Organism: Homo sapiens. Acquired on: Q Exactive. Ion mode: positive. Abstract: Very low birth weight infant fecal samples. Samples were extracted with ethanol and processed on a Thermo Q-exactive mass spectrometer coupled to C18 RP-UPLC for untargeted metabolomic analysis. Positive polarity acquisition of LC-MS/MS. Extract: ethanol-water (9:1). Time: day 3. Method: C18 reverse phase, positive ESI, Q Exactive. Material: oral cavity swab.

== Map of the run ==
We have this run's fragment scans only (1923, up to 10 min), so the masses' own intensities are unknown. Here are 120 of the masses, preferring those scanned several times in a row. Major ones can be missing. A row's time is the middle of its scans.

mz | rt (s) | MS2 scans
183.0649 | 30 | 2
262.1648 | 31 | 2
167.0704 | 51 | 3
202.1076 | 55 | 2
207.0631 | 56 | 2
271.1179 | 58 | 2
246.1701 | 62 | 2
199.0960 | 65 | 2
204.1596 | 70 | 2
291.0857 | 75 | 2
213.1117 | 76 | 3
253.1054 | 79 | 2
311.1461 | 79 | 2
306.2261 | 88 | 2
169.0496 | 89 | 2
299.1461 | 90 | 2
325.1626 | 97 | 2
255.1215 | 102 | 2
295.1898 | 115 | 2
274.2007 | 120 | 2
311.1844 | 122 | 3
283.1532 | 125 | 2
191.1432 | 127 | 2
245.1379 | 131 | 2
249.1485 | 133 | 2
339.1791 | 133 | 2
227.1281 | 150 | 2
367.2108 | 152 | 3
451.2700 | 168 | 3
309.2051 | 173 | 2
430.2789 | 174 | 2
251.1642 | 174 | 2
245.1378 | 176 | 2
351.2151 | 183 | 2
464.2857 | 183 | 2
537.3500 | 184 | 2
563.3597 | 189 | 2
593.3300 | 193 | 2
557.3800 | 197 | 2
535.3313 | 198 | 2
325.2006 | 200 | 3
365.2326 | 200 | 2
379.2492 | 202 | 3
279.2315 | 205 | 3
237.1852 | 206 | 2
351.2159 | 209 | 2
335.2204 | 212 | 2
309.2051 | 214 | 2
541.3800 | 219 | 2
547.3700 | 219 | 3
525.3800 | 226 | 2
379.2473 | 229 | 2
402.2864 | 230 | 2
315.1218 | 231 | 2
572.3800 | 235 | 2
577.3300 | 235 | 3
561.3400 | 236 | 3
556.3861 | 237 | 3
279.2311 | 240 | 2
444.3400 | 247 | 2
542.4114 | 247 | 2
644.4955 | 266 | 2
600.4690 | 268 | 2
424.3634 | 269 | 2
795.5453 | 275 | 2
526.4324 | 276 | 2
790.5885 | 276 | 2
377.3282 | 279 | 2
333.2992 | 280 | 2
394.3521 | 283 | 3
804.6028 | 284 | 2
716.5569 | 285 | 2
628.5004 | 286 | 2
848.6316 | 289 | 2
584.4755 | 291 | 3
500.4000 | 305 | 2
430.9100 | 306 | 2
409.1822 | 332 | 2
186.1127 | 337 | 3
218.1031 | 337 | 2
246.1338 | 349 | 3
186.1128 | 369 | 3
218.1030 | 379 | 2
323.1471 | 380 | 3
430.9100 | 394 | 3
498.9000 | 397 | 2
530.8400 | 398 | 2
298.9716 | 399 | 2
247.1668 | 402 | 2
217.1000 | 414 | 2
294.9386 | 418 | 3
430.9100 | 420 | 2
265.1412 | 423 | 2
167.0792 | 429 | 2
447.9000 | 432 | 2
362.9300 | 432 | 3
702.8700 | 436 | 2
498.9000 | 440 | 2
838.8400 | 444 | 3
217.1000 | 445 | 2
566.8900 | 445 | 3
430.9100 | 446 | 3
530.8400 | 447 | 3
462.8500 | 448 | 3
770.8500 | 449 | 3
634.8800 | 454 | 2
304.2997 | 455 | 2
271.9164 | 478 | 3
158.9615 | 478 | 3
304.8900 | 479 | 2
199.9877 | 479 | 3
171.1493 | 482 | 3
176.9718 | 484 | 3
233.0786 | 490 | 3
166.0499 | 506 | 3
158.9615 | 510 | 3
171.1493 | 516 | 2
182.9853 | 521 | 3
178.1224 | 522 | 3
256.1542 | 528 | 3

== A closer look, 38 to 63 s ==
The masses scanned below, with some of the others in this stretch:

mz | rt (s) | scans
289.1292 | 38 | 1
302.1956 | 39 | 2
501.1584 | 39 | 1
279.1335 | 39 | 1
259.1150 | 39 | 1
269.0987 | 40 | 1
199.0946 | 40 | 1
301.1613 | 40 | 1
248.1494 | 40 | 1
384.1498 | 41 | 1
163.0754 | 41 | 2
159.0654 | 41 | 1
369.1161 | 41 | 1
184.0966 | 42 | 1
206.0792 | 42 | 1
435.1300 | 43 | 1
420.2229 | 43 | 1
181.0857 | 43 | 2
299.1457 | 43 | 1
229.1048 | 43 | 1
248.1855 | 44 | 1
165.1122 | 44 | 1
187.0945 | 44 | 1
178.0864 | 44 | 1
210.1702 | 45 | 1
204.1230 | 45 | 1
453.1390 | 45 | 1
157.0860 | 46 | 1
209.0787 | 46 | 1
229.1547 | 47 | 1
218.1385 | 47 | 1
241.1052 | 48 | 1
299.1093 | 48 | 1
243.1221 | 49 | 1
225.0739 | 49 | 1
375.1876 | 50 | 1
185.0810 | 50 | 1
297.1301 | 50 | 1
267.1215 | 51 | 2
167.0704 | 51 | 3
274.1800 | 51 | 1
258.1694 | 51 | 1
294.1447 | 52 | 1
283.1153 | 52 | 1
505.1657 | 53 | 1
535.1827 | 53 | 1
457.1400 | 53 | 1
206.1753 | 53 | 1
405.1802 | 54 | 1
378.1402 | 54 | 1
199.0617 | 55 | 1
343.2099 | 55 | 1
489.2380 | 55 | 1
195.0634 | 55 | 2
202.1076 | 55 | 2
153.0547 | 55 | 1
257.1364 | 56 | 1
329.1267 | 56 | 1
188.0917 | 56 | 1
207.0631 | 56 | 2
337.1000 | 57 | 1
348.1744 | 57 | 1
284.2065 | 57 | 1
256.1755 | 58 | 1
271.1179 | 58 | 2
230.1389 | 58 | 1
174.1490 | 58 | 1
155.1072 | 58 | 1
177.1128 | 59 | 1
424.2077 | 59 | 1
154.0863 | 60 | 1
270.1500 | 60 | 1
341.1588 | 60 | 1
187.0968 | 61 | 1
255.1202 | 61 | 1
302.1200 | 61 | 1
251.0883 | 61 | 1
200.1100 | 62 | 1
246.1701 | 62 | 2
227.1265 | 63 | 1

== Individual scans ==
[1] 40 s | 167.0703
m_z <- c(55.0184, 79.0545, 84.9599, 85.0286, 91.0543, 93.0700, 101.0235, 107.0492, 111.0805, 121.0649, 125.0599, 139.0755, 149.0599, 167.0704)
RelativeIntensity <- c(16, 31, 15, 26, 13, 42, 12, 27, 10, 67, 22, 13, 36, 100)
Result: The ion is C9H11O3+.
Peak formulas, by exact mass: m/z 55.0184 C3H3O+; m/z 79.0545 C6H7+; m/z 85.0286 C4H5O2+; m/z 91.0543 C7H7+; m/z 93.0700 C7H9+; m/z 101.0235 C4H5O3+; m/z 107.0492 C7H7O+; m/z 111.0805 C7H11O+; m/z 121.0649 C8H9O+; m/z 125.0599 C7H9O2+; m/z 139.0755 C8H11O2+; m/z 149.0599 C9H9O2+; m/z 167.0704 C9H11O3+ (precursor)

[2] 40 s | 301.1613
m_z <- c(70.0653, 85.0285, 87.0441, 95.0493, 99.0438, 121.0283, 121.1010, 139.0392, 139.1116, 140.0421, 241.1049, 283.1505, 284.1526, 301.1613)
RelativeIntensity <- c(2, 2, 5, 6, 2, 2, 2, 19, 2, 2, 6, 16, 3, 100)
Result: Neutral losses: H2O to 283.1505. Low-mass fragments fit 139.1116 C9H15O+, 95.0493 C6H7O+, 87.0441 C4H7O2+, 85.0285 C4H5O2+, 70.0653 C4H8N+. Formula: undetermined. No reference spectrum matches.

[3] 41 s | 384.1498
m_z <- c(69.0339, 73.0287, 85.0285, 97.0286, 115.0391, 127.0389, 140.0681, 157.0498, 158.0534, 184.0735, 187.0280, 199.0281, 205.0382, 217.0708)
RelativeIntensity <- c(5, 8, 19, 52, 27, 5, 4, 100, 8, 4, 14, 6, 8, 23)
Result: C14H26NO11+; most likely C14H22O11 as [M+NH4]+. No structure assigned.
Peak formulas, by exact mass: m/z 69.0339 C4H5O+; m/z 73.0287 C3H5O2+; m/z 85.0285 C4H5O2+; m/z 97.0286 C5H5O2+; m/z 115.0391 C5H7O3+; m/z 127.0389 C6H7O3+; m/z 157.0498 C7H9O4+; m/z 217.0708 C9H13O6+

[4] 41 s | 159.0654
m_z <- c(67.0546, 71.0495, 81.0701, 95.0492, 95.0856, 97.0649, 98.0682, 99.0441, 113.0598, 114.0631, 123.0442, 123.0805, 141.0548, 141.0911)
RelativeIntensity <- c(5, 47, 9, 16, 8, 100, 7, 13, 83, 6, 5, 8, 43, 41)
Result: The ion is C7H11O4+.
Peak formulas, by exact mass: m/z 67.0546 C5H7+; m/z 71.0495 C4H7O+; m/z 81.0701 C6H9+; m/z 95.0492 C6H7O+; m/z 97.0649 C6H9O+; m/z 99.0441 C5H7O2+; m/z 113.0598 C6H9O2+; m/z 123.0442 C7H7O2+; m/z 141.0548 C7H9O3+

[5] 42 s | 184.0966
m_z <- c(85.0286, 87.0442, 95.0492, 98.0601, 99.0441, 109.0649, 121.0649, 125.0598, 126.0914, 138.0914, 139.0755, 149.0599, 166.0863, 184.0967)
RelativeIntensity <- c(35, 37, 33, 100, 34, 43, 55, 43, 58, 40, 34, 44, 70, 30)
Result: The ion is C9H14NO3+.
Peak formulas, by exact mass: m/z 85.0286 C4H5O2+; m/z 87.0442 C4H7O2+; m/z 95.0492 C6H7O+; m/z 98.0601 C5H8NO+; m/z 99.0441 C5H7O2+; m/z 109.0649 C7H9O+; m/z 121.0649 C8H9O+; m/z 125.0598 C7H9O2+; m/z 126.0914 C7H12NO+; m/z 138.0914 C8H12NO+; m/z 139.0755 C8H11O2+; m/z 149.0599 C9H9O2+; m/z 166.0863 C9H12NO2+; m/z 184.0967 C9H14NO3+ (precursor)

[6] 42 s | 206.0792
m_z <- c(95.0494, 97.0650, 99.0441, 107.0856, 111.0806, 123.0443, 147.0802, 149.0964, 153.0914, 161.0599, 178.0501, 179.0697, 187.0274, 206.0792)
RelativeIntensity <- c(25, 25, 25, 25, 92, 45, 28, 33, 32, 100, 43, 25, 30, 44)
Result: The ion is C9H13NNaO3+. Another ion of the same compound would help confirm this.
Peak formulas, by exact mass: m/z 95.0494 C6H7O+; m/z 97.0650 C6H9O+; m/z 99.0441 C5H7O2+; m/z 107.0856 C8H11+; m/z 111.0806 C7H11O+; m/z 123.0443 C7H7O2+; m/z 153.0914 C9H13O2+; m/z 206.0792 C9H13NNaO3+ (precursor)

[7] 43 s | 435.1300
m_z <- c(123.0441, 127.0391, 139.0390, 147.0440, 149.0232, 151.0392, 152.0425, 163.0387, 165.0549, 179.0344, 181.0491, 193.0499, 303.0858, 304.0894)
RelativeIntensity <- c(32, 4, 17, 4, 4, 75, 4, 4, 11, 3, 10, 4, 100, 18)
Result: Level 3: related to the [M+H]+ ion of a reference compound, OCC1OC(Oc2cc(O)c3c(c2)OC(c2ccc(O)c(O)c2)C(O)C3)C(O)C1O, with +C (+12.0000 Da). Ion C21H23O10+, neutral C21H22O10. Treat the relationship as a lead only.
Peak formulas, by exact mass: m/z 123.0441 C7H7O2+; m/z 127.0391 C6H7O3+; m/z 139.0390 C7H7O3+; m/z 147.0440 C9H7O2+; m/z 149.0232 C8H5O3+; m/z 151.0392 C8H7O3+; m/z 163.0387 C9H7O3+; m/z 165.0549 C9H9O3+; m/z 181.0491 C9H9O4+; m/z 193.0499 C10H9O4+; m/z 303.0858 C16H15O6+

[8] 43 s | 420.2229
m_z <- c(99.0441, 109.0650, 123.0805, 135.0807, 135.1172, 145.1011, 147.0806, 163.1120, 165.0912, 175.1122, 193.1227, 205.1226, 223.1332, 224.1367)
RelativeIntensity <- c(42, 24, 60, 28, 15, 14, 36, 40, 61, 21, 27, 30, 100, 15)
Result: C19H34NO9+; most likely C19H30O9 as [M+NH4]+. No structure assigned.
Peak formulas, by exact mass: m/z 99.0441 C5H7O2+; m/z 109.0650 C7H9O+; m/z 135.1172 C10H15+; m/z 145.1011 C11H13+; m/z 147.0806 C10H11O+; m/z 163.1120 C11H15O+; m/z 165.0912 C10H13O2+; m/z 175.1122 C12H15O+; m/z 193.1227 C12H17O2+; m/z 205.1226 C13H17O2+; m/z 223.1332 C13H19O3+

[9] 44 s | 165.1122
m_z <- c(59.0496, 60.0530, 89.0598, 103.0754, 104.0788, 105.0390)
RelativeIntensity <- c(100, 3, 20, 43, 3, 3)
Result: [M+H]+ of C7H16O4, probably Triethylene glycol monomethyl ether, COCCOCCOCCO. Class: Organooxygen compounds.
Peak formulas, by exact mass: m/z 59.0496 C3H7O+; m/z 89.0598 C4H9O2+; m/z 103.0754 C5H11O2+ (piece *CCOCCOC)
Ranked candidates for C7H16O4 [M+H]+: Triethylene glycol monomethyl ether, COCCOCCOCCO, p=74%; none of these, p=26%

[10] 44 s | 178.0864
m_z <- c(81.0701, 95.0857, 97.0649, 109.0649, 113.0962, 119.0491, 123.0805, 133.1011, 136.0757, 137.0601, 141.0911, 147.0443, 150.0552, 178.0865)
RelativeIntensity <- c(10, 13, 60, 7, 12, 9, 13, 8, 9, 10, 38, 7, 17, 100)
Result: The ion is C10H12NO2+.
Peak formulas, by exact mass: m/z 81.0701 C6H9+; m/z 95.0857 C7H11+; m/z 97.0649 C6H9O+; m/z 109.0649 C7H9O+; m/z 119.0491 C8H7O+; m/z 136.0757 C8H10NO+; m/z 137.0601 C8H9O2+; m/z 147.0443 C9H7O2+; m/z 150.0552 C8H8NO2+; m/z 178.0865 C10H12NO2+ (precursor)

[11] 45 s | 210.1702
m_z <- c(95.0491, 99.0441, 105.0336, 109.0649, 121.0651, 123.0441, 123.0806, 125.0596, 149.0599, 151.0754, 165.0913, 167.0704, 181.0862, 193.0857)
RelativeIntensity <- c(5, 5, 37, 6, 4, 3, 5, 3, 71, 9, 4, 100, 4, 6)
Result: Formula: undetermined. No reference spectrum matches.

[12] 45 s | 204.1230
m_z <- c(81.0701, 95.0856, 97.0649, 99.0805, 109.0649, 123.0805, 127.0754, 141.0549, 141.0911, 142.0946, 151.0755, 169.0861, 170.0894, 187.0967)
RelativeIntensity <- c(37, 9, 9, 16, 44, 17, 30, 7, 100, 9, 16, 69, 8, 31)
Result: C9H18NO4+; most likely C9H14O4 as [M+NH4]+. No structure assigned.
Peak formulas, by exact mass: m/z 81.0701 C6H9+; m/z 95.0856 C7H11+; m/z 97.0649 C6H9O+; m/z 99.0805 C6H11O+; m/z 109.0649 C7H9O+; m/z 127.0754 C7H11O2+; m/z 141.0549 C7H9O3+; m/z 141.0911 C8H13O2+; m/z 151.0755 C9H11O2+; m/z 169.0861 C9H13O3+; m/z 187.0967 C9H15O4+

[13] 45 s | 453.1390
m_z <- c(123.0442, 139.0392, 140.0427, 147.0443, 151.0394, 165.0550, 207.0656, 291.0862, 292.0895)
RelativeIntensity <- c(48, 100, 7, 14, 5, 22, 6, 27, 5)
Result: [M+H]+ of C21H24O11; a weak lead is Catechin 7-O-glucopyranoside, OCC1OC(Oc2cc(O)c3c(c2)OC(c2ccc(O)c(O)c2)C(O)C3)C(O)C(O)C1O or something close to it. Class: Flavonoids.
Peak formulas, by exact mass: m/z 123.0442 C7H7O2+; m/z 139.0392 C7H7O3+; m/z 147.0443 C9H7O2+; m/z 151.0394 C8H7O3+; m/z 165.0550 C9H9O3+; m/z 207.0656 C11H11O4+; m/z 291.0862 C15H15O6+

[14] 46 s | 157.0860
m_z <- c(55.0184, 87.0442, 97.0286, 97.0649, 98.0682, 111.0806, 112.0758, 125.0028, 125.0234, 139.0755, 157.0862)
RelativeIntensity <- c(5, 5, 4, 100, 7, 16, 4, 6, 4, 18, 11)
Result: The ion is C8H13O3+.
Peak formulas, by exact mass: m/z 55.0184 C3H3O+; m/z 87.0442 C4H7O2+; m/z 97.0649 C6H9O+; m/z 111.0806 C7H11O+; m/z 139.0755 C8H11O2+; m/z 157.0862 C8H13O3+ (precursor)

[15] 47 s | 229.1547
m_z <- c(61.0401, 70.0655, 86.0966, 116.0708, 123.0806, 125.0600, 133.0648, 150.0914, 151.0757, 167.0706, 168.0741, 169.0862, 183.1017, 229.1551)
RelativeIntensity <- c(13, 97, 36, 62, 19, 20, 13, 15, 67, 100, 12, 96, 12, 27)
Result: C11H21N2O3+; most likely C11H20N2O3 as [M+H]+. No structure assigned.
Peak formulas, by exact mass: m/z 70.0655 C4H8N+; m/z 86.0966 C5H12N+; m/z 116.0708 C5H10NO2+; m/z 125.0600 C7H9O2+; m/z 133.0648 C9H9O+; m/z 150.0914 C9H12NO+; m/z 151.0757 C9H11O2+; m/z 169.0862 C9H13O3+; m/z 183.1017 C10H15O3+; m/z 229.1551 C11H21N2O3+ (precursor)

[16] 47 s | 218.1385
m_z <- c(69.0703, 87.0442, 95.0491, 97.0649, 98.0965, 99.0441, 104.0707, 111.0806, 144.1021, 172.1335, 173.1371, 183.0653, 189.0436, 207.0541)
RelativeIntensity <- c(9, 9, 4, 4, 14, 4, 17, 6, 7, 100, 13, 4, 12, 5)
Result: The ion is C10H20NO4+. Class: Carboxylic acids and derivatives.
Peak formulas, by exact mass: m/z 69.0703 C5H9+; m/z 87.0442 C4H7O2+; m/z 95.0491 C6H7O+; m/z 98.0965 C6H12N+; m/z 99.0441 C5H7O2+; m/z 104.0707 C4H10NO2+; m/z 111.0806 C7H11O+; m/z 144.1021 C7H14NO2+; m/z 172.1335 C9H18NO2+

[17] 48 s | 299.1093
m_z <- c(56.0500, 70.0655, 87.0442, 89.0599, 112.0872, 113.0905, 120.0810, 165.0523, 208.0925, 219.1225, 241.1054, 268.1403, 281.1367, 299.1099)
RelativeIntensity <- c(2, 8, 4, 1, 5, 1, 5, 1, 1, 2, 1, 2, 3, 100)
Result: Low-mass fragments fit 112.0872 C5H10N3+, 89.0599 C4H9O2+, 87.0442 C4H7O2+, 70.0655 C4H8N+, 56.0500 C3H6N+. Commonly read as 89.0599 (polyethylene glycol unit), 70.0655 (proline immonium), though other structures fit. Formula: undetermined. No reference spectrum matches.

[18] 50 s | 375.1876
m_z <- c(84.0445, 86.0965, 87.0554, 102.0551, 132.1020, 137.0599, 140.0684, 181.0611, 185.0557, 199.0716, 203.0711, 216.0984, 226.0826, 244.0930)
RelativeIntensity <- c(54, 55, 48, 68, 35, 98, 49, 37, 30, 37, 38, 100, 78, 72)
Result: C15H27N4O7+; most likely C15H26N4O7 as [M+H]+. No structure assigned. This scan alone may not settle the call.
Peak formulas, by exact mass: m/z 84.0445 C4H6NO+; m/z 86.0965 C5H12N+; m/z 87.0554 C3H7N2O+; m/z 102.0551 C4H8NO2+; m/z 132.1020 C6H14NO2+; m/z 137.0599 C8H9O2+; m/z 140.0684 C5H8N4O+•; m/z 181.0611 C8H9N2O3+; m/z 185.0557 C7H9N2O4+; m/z 199.0716 C8H11N2O4+; m/z 203.0711 C12H11O3+; m/z 216.0984 C8H14N3O4+; m/z 226.0826 C9H12N3O4+; m/z 244.0930 C9H14N3O5+
Ranked candidates for C15H26N4O7 [M+H]+: Asn-Glu-Ile, CCC(C)C(NC(=O)C(CCC(=O)O)NC(=O)C(N)CC(N)=O)C(=O)O, p=25%; none of these, p=75%

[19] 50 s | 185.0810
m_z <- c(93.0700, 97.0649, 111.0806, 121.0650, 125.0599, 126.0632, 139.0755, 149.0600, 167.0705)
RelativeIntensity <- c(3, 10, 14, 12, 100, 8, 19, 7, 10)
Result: The ion is C9H13O4+.
Peak formulas, by exact mass: m/z 97.0649 C6H9O+; m/z 111.0806 C7H11O+; m/z 121.0650 C8H9O+; m/z 125.0599 C7H9O2+; m/z 139.0755 C8H11O2+; m/z 149.0600 C9H9O2+; m/z 167.0705 C9H11O3+

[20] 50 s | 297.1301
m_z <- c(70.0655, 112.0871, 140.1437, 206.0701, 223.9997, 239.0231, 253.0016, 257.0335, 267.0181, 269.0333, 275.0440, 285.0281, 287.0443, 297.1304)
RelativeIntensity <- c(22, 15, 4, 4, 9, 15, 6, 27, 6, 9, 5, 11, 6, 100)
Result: Low-mass fragments fit 112.0871 C5H10N3+, 70.0655 C4H8N+. Commonly read as 70.0655 (proline immonium), though other structures fit. Formula: undetermined. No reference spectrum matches.

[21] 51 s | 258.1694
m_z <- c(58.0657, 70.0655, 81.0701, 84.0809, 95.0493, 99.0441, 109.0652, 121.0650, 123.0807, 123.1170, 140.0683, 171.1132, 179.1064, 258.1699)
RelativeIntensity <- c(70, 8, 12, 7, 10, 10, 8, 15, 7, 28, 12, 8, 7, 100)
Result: The ion is C13H24NO4+.
Peak formulas, by exact mass: m/z 58.0657 C3H8N+; m/z 70.0655 C4H8N+; m/z 81.0701 C6H9+; m/z 84.0809 C5H10N+; m/z 95.0493 C6H7O+; m/z 99.0441 C5H7O2+; m/z 109.0652 C7H9O+; m/z 121.0650 C8H9O+; m/z 123.1170 C9H15+; m/z 179.1064 C11H15O2+; m/z 258.1699 C13H24NO4+ (precursor)

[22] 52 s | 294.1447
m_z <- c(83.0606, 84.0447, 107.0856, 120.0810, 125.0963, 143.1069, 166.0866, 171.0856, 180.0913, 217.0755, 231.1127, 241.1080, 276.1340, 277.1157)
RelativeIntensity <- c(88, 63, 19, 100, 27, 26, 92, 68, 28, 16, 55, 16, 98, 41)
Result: [M+H]+ of C14H19N3O4; a weak lead is Gln-Phe, NC(=O)CCC(N)C(=O)NC(Cc1ccccc1)C(=O)O or something close to it. Class: Carboxylic acids and derivatives.
Peak formulas, by exact mass: m/z 83.0606 C4H7N2+; m/z 84.0447 C4H6NO+; m/z 107.0856 C8H11+; m/z 120.0810 C8H10N+; m/z 143.1069 C8H15O2+; m/z 166.0866 C9H12NO2+; m/z 231.1127 C13H15N2O2+; m/z 276.1340 C14H18N3O3+

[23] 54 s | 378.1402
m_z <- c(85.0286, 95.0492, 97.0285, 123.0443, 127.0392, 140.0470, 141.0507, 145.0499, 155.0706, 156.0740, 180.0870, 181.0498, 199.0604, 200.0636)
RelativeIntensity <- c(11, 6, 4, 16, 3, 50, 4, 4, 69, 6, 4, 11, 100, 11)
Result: [M+NH4]+ of C15H20O10: Glucosyringic acid, COc1cc(C(=O)O)cc(OC)c1OC1OC(CO)C(O)C(O)C1O, or an isomer much like it. Class: Tannins.
Peak formulas, by exact mass: m/z 85.0286 C4H5O2+; m/z 95.0492 C6H7O+; m/z 123.0443 C7H7O2+; m/z 140.0470 C7H8O3+•; m/z 155.0706 C8H11O3+; m/z 180.0870 C6H14NO5+; m/z 181.0498 C9H9O4+; m/z 199.0604 C9H11O5+
Ranked candidates for C15H20O10 [M+NH4]+: Glucosyringic acid, COc1cc(C(=O)O)cc(OC)c1OC1OC(CO)C(O)C(O)C1O, p=40%; Benzoic acid + 1O, 2MeO, O-Hex, COc1cc(C(=O)OC2OC(CO)C(O)C(O)C2O)cc(OC)c1O, p=12%; none of these, p=48%

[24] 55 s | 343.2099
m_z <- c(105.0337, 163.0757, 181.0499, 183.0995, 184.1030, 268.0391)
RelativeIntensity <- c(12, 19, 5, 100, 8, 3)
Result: Tentative composition C16H32NaO6+.
Peak formulas, by exact mass: m/z 105.0337 C7H5O+; m/z 163.0757 C10H11O2+; m/z 183.0995 C8H16NaO3+

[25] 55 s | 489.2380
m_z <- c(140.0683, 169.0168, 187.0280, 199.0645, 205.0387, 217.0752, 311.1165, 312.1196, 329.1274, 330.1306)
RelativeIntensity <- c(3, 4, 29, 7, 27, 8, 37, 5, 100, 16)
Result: Ranked ion formulas (unconfirmed): C21H37N4O7S+, score 0.15. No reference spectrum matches.

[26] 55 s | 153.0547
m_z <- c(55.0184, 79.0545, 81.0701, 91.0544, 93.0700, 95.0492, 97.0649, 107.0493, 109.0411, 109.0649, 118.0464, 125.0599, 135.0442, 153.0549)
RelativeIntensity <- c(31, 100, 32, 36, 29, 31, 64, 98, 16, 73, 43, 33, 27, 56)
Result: The ion is C8H9O3+.
Peak formulas, by exact mass: m/z 55.0184 C3H3O+; m/z 79.0545 C6H7+; m/z 81.0701 C6H9+; m/z 91.0544 C7H7+; m/z 95.0492 C6H7O+; m/z 97.0649 C6H9O+; m/z 107.0493 C7H7O+; m/z 109.0649 C7H9O+; m/z 125.0599 C7H9O2+; m/z 135.0442 C8H7O2+; m/z 153.0549 C8H9O3+ (precursor)

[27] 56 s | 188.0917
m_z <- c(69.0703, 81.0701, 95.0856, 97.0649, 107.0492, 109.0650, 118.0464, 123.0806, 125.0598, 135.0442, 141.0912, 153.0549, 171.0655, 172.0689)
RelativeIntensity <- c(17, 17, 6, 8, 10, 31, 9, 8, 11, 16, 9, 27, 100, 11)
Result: C8H14NO4+; most likely C8H10O4 as [M+NH4]+. No structure assigned.
Peak formulas, by exact mass: m/z 69.0703 C5H9+; m/z 81.0701 C6H9+; m/z 95.0856 C7H11+; m/z 97.0649 C6H9O+; m/z 107.0492 C7H7O+; m/z 109.0650 C7H9O+; m/z 125.0598 C7H9O2+; m/z 135.0442 C8H7O2+; m/z 153.0549 C8H9O3+; m/z 171.0655 C8H11O4+

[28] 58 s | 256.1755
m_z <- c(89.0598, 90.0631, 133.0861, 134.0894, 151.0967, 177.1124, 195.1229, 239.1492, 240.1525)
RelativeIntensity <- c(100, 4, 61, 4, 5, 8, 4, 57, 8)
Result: pentaethylene glycol, OCCOCCOCCOCCOCCO; C10H22O6, [M+NH4]+. No standard was run. Class: Organooxygen compounds.
Peak formulas, by exact mass: m/z 89.0598 C4H9O2+ (piece *CCOCCO); m/z 133.0861 C6H13O3+ (piece *CCOCCOCCO); m/z 151.0967 C6H15O4+ (piece *OCCOCCOCCO); m/z 177.1124 C8H17O4+ (piece *CCOCCOCCOCCO); m/z 239.1492 C10H23O6+
Ranked candidates for C10H22O6 [M+NH4]+: pentaethylene glycol, OCCOCCOCCOCCOCCO, p=91%; none of these, p=9%

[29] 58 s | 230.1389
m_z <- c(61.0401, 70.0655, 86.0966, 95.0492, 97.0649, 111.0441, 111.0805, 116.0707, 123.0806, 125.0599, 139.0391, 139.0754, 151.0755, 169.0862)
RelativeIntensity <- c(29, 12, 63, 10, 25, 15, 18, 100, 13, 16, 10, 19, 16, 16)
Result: The ion is C11H20NO4+.
Peak formulas, by exact mass: m/z 95.0492 C6H7O+; m/z 97.0649 C6H9O+; m/z 111.0441 C6H7O2+; m/z 111.0805 C7H11O+; m/z 125.0599 C7H9O2+; m/z 139.0754 C8H11O2+; m/z 151.0755 C9H11O2+; m/z 169.0862 C9H13O3+

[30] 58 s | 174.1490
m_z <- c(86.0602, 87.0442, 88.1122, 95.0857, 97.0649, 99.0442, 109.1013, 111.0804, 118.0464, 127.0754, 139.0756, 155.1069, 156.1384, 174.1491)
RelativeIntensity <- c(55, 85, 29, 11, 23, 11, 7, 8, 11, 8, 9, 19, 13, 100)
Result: C9H20NO2+; most likely C9H19NO2 as [M+H]+. No structure assigned.
Peak formulas, by exact mass: m/z 86.0602 C4H8NO+; m/z 87.0442 C4H7O2+; m/z 88.1122 C5H14N+; m/z 95.0857 C7H11+; m/z 97.0649 C6H9O+; m/z 109.1013 C8H13+; m/z 111.0804 C7H11O+; m/z 156.1384 C9H18NO+; m/z 174.1491 C9H20NO2+ (precursor)
Ranked candidates for C9H19NO2 [M+H]+: 4-(pentylamino)butanoic acid, CCCCCNCCCC(=O)O, p=37%; 4-(3-methylbutylamino)butanoic acid, CC(C)CCNCCCC(=O)O, p=5%; 4-(2-methylbutylamino)butanoic acid, CCC(C)CNCCCC(=O)O, p=4%; none of these, p=54%

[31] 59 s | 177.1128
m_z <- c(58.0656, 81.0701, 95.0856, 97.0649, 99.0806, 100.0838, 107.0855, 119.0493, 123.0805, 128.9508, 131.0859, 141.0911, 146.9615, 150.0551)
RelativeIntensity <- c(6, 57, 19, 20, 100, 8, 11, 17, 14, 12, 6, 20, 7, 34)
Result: C8H17O4+; most likely C8H16O4 as [M+H]+. No structure assigned.
Peak formulas, by exact mass: m/z 81.0701 C6H9+; m/z 95.0856 C7H11+; m/z 97.0649 C6H9O+; m/z 99.0806 C6H11O+; m/z 141.0911 C8H13O2+

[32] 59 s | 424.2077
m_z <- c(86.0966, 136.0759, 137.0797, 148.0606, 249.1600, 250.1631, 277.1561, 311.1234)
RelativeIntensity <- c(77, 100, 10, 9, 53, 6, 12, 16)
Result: C20H30N3O7+; most likely C20H29N3O7 as [M+H]+. No structure assigned.
Peak formulas, by exact mass: m/z 86.0966 C5H12N+; m/z 136.0759 C8H10NO+; m/z 148.0606 C5H10NO4+; m/z 249.1600 C14H21N2O2+; m/z 277.1561 C15H21N2O3+; m/z 311.1234 C14H19N2O6+
Ranked candidates for C20H29N3O7 [M+H]+: Tyr-Leu-Glu, CC(C)CC(NC(=O)C(N)Cc1ccc(O)cc1)C(=O)NC(CCC(=O)O)C(=O)O, p=49%; Tyr-Ile-Glu, CCC(C)C(NC(=O)C(N)Cc1ccc(O)cc1)C(=O)NC(CCC(=O)O)C(=O)O, p=5%; none of these, p=46%

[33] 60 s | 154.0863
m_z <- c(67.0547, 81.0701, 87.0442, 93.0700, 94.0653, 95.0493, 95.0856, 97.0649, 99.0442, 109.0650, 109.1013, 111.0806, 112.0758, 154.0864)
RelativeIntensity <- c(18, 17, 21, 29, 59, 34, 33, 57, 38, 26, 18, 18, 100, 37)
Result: The ion is C8H12NO2+.
Peak formulas, by exact mass: m/z 67.0547 C5H7+; m/z 81.0701 C6H9+; m/z 87.0442 C4H7O2+; m/z 93.0700 C7H9+; m/z 94.0653 C6H8N+; m/z 95.0493 C6H7O+; m/z 95.0856 C7H11+; m/z 97.0649 C6H9O+; m/z 99.0442 C5H7O2+; m/z 109.0650 C7H9O+; m/z 111.0806 C7H11O+; m/z 112.0758 C6H10NO+; m/z 154.0864 C8H12NO2+ (precursor)

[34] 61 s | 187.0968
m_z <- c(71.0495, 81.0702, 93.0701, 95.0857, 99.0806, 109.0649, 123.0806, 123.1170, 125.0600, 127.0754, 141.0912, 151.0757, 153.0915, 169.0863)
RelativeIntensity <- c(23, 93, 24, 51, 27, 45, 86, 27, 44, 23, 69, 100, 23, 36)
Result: The ion is C9H15O4+. Possibly formed in the source.
Peak formulas, by exact mass: m/z 71.0495 C4H7O+; m/z 81.0702 C6H9+; m/z 93.0701 C7H9+; m/z 95.0857 C7H11+; m/z 99.0806 C6H11O+; m/z 109.0649 C7H9O+; m/z 125.0600 C7H9O2+; m/z 127.0754 C7H11O2+; m/z 141.0912 C8H13O2+; m/z 151.0757 C9H11O2+; m/z 169.0863 C9H13O3+

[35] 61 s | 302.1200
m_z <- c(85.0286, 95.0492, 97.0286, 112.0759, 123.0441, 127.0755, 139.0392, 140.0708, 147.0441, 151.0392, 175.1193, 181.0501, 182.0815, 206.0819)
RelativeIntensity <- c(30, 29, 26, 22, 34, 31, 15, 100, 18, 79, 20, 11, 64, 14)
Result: Low-mass fragments fit 140.0708 C7H10NO2+, 127.0755 C7H11O2+, 123.0441 C7H7O2+, 112.0759 C6H10NO+, 97.0286 C5H5O2+, 95.0492 C6H7O+, 85.0286 C4H5O2+. Ranked ion formulas (unconfirmed): C17H17FNO3+, score 0.13; C11H21NNaO7+, score 0.10. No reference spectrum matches.

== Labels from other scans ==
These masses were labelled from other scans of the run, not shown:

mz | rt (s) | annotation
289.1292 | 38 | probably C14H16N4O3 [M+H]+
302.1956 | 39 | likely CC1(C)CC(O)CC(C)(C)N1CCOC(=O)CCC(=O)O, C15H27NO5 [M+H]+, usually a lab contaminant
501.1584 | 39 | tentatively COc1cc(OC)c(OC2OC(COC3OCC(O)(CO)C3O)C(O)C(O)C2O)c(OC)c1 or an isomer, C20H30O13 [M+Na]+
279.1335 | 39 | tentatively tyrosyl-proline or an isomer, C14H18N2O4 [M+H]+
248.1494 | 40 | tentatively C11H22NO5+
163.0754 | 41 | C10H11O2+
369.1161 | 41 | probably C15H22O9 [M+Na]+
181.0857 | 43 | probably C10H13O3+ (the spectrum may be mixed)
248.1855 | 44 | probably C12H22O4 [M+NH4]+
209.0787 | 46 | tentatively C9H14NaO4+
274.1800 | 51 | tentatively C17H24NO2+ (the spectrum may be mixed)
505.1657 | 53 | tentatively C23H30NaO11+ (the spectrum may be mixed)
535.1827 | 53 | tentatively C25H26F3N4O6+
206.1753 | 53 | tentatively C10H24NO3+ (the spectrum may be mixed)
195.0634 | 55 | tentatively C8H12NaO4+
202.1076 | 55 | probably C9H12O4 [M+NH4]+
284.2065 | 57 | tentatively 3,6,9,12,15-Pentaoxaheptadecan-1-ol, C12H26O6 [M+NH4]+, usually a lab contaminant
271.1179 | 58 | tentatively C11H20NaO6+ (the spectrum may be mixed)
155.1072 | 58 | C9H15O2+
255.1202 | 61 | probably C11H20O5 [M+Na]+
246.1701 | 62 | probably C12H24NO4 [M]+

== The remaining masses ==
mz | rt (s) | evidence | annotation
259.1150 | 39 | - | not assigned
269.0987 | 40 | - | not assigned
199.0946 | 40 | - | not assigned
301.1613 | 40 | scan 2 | not assigned
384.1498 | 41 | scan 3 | probably C14H22O11 [M+NH4]+
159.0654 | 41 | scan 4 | C7H11O4+
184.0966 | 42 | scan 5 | C9H14NO3+
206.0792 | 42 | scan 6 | probably C9H13NNaO3+
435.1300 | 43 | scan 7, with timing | probably [M+H-H2O]+ of the molecule that gives 453.1390 (tentatively Catechin 7-O-glucopyranoside or an isomer)
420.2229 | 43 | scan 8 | probably C19H30O9 [M+NH4]+
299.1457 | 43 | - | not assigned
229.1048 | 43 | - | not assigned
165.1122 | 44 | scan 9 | likely Triethylene glycol monomethyl ether, C7H16O4 [M+H]+, usually a lab contaminant
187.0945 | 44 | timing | probably [M+Na]+ of the molecule that gives 165.1122 (likely Triethylene glycol monomethyl ether), usually a lab contaminant
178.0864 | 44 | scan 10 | C10H12NO2+
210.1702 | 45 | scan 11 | not assigned
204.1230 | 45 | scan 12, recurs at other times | probably C9H14O4 [M+NH4]+ (perhaps background, or a peak's tail)
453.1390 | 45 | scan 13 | tentatively Catechin 7-O-glucopyranoside or an isomer, C21H24O11 [M+H]+
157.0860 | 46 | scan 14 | C8H13O3+
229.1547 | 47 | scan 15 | probably C11H20N2O3 [M+H]+
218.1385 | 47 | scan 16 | C10H20NO4+
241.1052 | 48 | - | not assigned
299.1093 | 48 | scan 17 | not assigned
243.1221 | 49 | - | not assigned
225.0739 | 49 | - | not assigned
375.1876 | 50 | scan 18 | probably C15H26N4O7 [M+H]+
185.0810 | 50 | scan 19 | C9H13O4+
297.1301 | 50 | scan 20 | not assigned
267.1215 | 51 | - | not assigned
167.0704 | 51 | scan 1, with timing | probably [M+H-H2O]+ of the molecule that gives 202.1076 (C9H12O4)
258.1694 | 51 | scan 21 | C13H24NO4+
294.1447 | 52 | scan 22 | tentatively Gln-Phe or an isomer, C14H19N3O4 [M+H]+
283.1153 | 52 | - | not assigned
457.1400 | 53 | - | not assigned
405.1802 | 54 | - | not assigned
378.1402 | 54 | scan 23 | Glucosyringic acid or an isomer, C15H20O10 [M+NH4]+
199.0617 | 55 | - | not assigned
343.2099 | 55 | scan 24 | tentatively C16H32NaO6+
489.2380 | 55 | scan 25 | not assigned
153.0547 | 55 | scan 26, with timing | probably [M+H-H2O]+ of the molecule that gives 188.0917 (C8H10O4)
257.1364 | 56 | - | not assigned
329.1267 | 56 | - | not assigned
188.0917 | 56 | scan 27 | probably C8H10O4 [M+NH4]+
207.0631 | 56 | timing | probably [M+Na]+ of the molecule that gives 202.1076 (C9H12O4)
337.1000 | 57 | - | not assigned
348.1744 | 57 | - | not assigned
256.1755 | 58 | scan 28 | pentaethylene glycol, C10H22O6 [M+NH4]+, usually a lab contaminant
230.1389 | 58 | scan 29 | C11H20NO4+
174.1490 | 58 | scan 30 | probably C9H19NO2 [M+H]+
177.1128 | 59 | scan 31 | probably C8H16O4 [M+H]+
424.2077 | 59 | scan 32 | probably C20H29N3O7 [M+H]+
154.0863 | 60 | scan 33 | C8H12NO2+
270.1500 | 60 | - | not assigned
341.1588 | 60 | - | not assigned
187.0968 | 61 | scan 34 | C9H15O4+
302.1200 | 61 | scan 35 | not assigned
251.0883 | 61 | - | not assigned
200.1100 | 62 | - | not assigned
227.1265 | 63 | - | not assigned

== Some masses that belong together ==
- At 44 s, 2 masses probably come from one molecule, likely Triethylene glycol monomethyl ether (C7H16O4), usually a lab contaminant: 165.1122 [M+H]+ and 187.0945 [M+Na]+.
- At 45 s, 2 masses probably come from one molecule, tentatively Catechin 7-O-glucopyranoside or an isomer (C21H24O11): 453.1390 [M+H]+ and 435.1300 [M+H-H2O]+.
- At 55 s, 3 masses probably come from one molecule, C9H12O4: 202.1076 [M+NH4]+, 207.0631 [M+Na]+ and 167.0704 [M+H-H2O]+.
- At 56 s, 2 masses probably come from one molecule, C8H10O4: 188.0917 [M+NH4]+ and 153.0547 [M+H-H2O]+.